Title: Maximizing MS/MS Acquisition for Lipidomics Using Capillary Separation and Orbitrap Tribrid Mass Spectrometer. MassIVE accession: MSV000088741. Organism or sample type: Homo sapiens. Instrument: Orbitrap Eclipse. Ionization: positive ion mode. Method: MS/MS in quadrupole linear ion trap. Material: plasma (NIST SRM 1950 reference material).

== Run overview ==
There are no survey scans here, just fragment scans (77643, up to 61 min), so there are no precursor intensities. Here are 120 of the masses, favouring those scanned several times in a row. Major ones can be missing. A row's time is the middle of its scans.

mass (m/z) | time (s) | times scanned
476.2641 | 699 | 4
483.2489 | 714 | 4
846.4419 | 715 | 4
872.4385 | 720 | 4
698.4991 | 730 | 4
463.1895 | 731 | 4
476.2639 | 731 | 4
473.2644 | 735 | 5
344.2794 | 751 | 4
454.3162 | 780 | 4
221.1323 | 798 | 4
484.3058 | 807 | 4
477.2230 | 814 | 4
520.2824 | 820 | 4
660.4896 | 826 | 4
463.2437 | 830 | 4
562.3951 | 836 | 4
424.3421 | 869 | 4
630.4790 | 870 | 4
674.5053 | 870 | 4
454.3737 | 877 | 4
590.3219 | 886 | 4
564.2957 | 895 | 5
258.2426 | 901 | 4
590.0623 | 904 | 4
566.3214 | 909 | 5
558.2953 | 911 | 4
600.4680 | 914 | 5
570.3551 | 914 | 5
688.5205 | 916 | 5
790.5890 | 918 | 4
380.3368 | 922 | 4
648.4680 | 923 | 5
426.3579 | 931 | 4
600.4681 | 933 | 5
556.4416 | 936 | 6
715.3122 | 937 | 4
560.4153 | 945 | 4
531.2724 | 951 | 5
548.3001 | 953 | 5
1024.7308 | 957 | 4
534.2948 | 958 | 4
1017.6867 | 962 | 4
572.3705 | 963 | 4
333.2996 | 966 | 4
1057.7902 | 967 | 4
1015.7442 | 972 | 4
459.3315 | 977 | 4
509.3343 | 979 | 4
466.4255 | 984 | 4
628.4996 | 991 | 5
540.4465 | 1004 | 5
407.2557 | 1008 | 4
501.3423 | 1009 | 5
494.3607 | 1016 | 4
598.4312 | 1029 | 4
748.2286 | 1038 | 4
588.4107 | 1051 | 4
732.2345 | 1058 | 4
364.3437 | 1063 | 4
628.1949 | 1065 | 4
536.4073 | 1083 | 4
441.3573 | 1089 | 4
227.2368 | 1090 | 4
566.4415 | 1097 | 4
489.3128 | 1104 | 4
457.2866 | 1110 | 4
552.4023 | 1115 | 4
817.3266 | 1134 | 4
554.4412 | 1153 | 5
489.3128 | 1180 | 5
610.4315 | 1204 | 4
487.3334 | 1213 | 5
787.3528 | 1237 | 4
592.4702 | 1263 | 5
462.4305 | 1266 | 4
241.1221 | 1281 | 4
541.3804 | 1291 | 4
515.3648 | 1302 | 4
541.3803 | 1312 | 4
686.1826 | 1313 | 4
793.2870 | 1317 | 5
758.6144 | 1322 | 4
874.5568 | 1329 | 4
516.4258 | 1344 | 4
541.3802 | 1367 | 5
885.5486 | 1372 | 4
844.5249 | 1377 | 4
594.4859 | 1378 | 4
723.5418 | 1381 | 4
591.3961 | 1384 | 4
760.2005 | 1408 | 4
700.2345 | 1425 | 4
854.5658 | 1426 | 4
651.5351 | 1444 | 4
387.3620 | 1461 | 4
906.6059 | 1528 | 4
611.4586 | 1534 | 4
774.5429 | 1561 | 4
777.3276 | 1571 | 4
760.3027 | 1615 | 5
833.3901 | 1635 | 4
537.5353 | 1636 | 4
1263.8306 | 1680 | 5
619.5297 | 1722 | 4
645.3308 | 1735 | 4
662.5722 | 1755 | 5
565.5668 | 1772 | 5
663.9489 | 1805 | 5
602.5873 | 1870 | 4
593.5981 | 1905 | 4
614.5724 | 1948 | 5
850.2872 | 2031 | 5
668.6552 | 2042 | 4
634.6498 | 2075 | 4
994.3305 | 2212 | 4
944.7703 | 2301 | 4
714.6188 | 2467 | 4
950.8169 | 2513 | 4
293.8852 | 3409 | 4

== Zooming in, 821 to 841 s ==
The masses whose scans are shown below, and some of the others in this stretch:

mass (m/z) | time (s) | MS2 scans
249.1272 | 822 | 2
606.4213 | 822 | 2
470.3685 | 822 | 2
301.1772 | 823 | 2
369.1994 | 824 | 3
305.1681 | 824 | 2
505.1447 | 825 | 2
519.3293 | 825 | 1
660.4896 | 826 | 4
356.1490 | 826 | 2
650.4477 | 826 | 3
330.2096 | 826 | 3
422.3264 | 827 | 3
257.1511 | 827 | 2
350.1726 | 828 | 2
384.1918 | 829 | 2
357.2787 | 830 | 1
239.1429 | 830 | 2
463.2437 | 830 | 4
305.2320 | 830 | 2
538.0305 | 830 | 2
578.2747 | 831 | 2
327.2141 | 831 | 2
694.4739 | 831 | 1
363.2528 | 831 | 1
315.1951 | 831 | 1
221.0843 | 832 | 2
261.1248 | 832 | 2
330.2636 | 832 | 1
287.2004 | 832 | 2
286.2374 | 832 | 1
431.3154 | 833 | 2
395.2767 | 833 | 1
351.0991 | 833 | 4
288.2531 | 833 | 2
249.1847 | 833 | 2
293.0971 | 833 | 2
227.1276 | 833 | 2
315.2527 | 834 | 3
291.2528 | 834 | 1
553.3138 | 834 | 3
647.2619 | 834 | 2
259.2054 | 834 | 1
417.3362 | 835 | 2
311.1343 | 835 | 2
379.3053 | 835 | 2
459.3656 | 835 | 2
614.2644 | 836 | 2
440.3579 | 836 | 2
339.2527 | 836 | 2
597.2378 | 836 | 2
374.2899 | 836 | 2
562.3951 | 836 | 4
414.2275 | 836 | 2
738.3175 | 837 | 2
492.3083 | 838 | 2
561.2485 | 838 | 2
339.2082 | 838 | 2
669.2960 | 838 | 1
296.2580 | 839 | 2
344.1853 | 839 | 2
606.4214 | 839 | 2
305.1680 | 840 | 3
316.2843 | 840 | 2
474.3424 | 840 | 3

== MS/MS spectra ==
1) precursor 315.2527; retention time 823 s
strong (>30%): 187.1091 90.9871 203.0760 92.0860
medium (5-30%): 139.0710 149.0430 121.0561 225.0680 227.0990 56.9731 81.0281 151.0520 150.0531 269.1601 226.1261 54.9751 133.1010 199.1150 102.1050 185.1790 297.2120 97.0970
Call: Tentative composition C18H35O4+. This scan alone may not settle the call. Some main peaks are unassigned, so the spectrum may be mixed.

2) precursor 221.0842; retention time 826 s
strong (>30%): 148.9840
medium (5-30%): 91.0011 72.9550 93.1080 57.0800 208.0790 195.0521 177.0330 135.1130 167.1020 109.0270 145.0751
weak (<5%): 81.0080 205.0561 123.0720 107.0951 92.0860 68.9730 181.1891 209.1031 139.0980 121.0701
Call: No annotation.

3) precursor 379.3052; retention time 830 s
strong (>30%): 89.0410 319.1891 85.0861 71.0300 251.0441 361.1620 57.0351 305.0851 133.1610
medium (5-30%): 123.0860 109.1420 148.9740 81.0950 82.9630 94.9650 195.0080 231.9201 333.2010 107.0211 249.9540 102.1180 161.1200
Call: Unknown.

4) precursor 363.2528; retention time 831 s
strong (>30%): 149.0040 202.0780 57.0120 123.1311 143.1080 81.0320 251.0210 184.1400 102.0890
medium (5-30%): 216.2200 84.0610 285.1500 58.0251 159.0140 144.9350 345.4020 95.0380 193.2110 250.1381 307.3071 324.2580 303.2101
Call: Tentative composition C22H35O4+. Some main peaks are unassigned, so the spectrum may be mixed.

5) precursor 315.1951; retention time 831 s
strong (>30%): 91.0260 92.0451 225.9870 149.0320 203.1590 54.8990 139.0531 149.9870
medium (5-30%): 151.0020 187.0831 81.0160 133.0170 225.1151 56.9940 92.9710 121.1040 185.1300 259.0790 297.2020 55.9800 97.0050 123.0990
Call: Tentative composition C20H27O3+. This scan alone may not settle the call. Some main peaks are unassigned, so the spectrum may be mixed.

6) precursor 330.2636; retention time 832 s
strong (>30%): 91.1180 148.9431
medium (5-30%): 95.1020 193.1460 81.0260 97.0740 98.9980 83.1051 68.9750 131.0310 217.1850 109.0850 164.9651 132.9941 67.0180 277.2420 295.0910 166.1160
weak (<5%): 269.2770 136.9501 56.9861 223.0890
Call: Tentative composition C18H36NO4+. Some main peaks are unassigned, so the spectrum may be mixed.

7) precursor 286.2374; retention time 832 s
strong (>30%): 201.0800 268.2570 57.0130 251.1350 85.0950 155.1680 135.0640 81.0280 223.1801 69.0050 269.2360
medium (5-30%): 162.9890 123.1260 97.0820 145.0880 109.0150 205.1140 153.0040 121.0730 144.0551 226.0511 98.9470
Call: Not annotated.

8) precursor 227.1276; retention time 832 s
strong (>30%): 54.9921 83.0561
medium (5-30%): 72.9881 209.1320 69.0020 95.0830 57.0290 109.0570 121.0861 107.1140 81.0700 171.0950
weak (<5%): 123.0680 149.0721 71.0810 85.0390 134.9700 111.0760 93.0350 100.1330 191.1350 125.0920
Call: Composition C12H19O4+; not identified further. This scan alone may not settle the call. Some main peaks are unassigned, so the spectrum may be mixed.

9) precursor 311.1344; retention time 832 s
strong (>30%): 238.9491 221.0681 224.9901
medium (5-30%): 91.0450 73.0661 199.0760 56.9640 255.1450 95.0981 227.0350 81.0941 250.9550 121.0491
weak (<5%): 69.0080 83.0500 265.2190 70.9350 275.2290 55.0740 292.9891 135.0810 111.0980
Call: Likely siloxane background ion. This scan alone may not settle the call. (p = 0.93)

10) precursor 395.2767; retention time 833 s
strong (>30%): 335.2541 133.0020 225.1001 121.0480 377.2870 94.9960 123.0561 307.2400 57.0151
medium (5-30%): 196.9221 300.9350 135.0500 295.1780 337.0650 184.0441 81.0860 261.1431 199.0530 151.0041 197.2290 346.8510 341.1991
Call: Neutral losses: C2H4O2 to 335.2541.

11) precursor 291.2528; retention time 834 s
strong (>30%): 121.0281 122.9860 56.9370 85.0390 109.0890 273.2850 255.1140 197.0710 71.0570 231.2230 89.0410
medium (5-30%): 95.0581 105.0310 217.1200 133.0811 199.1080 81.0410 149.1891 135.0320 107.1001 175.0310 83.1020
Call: Not annotated.

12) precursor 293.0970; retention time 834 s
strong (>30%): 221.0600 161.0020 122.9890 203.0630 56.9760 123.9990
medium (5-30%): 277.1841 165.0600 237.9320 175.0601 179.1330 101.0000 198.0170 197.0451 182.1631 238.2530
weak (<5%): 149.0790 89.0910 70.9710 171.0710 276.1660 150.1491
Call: Composition C19H14FO2+; not identified further. This scan alone may not settle the call.

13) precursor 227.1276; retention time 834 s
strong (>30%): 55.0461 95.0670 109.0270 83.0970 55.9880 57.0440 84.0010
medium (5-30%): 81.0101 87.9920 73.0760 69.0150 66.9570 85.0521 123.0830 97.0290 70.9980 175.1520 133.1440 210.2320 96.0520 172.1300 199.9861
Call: Composition C12H19O4+; not identified further. This scan alone may not settle the call. Some main peaks are unassigned, so the spectrum may be mixed.

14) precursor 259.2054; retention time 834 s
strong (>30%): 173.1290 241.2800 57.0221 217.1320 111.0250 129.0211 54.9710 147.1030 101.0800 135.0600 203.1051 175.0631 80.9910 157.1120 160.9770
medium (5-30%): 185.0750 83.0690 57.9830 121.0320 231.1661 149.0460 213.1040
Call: Tentative composition C18H27O+. This scan alone may not settle the call. Some main peaks are unassigned, so the spectrum may be mixed.

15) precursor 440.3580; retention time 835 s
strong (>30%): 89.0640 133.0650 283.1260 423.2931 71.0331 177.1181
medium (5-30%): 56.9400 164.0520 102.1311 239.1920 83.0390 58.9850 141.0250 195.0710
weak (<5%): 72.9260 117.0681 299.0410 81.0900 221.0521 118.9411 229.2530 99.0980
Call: Composition C22H50NO7+; not identified further. This scan alone may not settle the call. Some main peaks are unassigned, so the spectrum may be mixed.

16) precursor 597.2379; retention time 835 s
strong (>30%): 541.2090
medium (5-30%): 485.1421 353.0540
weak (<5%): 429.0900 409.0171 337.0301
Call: Tentative composition C33H34ClN6O3+. (p = 0.57).
Peak assignments:
541.2090 = C30H30ClN6O2+
353.0540 = C16H10ClN6O2+

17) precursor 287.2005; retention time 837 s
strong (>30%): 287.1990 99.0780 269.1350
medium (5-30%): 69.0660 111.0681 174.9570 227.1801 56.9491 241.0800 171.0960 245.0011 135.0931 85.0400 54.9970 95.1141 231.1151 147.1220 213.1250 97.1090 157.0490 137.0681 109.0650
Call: No confident match or formula.

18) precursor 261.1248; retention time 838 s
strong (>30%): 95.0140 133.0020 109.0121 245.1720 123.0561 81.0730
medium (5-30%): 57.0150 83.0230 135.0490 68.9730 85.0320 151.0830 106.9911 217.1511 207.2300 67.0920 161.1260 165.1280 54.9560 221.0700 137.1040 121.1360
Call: No annotation.

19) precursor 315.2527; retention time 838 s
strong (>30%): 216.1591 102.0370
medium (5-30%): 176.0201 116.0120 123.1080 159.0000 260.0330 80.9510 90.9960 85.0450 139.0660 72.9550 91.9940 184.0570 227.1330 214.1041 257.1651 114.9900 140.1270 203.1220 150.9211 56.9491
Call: Tentative composition C18H35O4+. This scan alone may not settle the call. Some main peaks are unassigned, so the spectrum may be mixed.

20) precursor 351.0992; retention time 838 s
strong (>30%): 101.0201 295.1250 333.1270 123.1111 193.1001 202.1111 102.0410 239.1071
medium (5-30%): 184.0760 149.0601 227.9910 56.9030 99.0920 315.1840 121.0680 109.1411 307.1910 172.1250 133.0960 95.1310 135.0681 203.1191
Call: Unassigned.

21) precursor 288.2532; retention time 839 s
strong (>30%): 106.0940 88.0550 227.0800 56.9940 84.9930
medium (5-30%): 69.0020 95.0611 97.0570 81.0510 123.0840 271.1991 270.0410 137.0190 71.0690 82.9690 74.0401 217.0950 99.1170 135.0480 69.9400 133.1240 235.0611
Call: Tentative composition C16H34NO3+. Some main peaks are unassigned, so the spectrum may be mixed.

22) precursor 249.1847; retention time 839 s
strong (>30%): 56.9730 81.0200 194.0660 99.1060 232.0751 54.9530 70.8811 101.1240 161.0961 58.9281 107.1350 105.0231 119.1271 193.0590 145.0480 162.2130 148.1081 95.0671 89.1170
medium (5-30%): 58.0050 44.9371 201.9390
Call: Unassigned.

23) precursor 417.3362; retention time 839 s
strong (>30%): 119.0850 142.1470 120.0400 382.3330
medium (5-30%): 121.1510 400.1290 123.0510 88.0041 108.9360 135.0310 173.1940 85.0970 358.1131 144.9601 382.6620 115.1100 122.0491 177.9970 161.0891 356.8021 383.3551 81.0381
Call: Composition C27H45O3+; not identified further. Some main peaks are unassigned, so the spectrum may be mixed.

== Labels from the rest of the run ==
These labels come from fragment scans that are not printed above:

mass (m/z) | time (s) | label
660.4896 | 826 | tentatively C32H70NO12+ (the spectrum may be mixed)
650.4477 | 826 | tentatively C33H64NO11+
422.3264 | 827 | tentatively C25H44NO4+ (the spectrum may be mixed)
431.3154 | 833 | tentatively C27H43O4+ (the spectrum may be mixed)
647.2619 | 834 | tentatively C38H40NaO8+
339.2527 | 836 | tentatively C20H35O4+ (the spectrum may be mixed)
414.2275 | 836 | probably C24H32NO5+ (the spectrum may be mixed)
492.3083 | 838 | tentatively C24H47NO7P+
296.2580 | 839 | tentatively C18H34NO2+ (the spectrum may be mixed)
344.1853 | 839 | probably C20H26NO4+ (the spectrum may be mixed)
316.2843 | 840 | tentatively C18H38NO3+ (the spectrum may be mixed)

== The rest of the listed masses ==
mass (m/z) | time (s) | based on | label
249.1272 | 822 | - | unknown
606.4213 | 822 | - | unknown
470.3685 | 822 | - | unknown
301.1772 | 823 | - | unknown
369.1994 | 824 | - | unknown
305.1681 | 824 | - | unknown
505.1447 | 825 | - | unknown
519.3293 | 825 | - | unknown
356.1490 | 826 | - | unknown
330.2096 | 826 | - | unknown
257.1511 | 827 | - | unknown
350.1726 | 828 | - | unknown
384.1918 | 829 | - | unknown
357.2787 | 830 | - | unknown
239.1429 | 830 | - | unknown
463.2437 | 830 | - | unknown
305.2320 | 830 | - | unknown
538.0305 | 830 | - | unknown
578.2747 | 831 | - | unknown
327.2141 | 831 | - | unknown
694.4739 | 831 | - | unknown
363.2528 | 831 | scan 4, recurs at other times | tentatively C22H35O4+ (the spectrum may be mixed) (perhaps background, or a peak's tail)
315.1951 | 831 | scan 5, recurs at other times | tentatively C20H27O3+ (the spectrum may be mixed) (perhaps background, or a peak's tail)
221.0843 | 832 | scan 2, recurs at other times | unknown (perhaps background, or a peak's tail)
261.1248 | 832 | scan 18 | unknown
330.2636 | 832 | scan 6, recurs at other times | tentatively C18H36NO4+ (the spectrum may be mixed) (perhaps background, or a peak's tail)
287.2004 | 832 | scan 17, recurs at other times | unknown (perhaps background, or a peak's tail)
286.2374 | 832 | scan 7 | unknown
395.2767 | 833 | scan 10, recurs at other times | unknown (perhaps background, or a peak's tail)
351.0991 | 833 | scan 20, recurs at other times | unknown (perhaps background, or a peak's tail)
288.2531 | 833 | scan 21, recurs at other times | tentatively C16H34NO3+ (the spectrum may be mixed) (perhaps background, or a peak's tail)
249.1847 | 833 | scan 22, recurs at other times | unknown (perhaps background, or a peak's tail)
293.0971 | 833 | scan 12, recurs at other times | probably C19H14FO2+ (perhaps background, or a peak's tail)
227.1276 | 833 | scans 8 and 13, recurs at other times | probably C12H19O4+ (the spectrum may be mixed) (perhaps background, or a peak's tail)
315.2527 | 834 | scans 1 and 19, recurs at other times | tentatively C18H35O4+ (the spectrum may be mixed) (perhaps background, or a peak's tail)
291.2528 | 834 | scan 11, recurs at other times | unknown (perhaps background, or a peak's tail)
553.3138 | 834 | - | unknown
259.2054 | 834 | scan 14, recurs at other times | tentatively C18H27O+ (the spectrum may be mixed) (perhaps background, or a peak's tail)
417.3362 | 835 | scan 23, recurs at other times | probably C27H45O3+ (the spectrum may be mixed) (perhaps background, or a peak's tail)
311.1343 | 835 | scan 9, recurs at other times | probably a siloxane background ion (perhaps background, or a peak's tail)
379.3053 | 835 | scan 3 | unknown
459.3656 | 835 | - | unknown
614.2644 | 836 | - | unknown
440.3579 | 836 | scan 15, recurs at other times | probably C22H50NO7+ (the spectrum may be mixed) (perhaps background, or a peak's tail)
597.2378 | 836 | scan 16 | tentatively C33H34ClN6O3+
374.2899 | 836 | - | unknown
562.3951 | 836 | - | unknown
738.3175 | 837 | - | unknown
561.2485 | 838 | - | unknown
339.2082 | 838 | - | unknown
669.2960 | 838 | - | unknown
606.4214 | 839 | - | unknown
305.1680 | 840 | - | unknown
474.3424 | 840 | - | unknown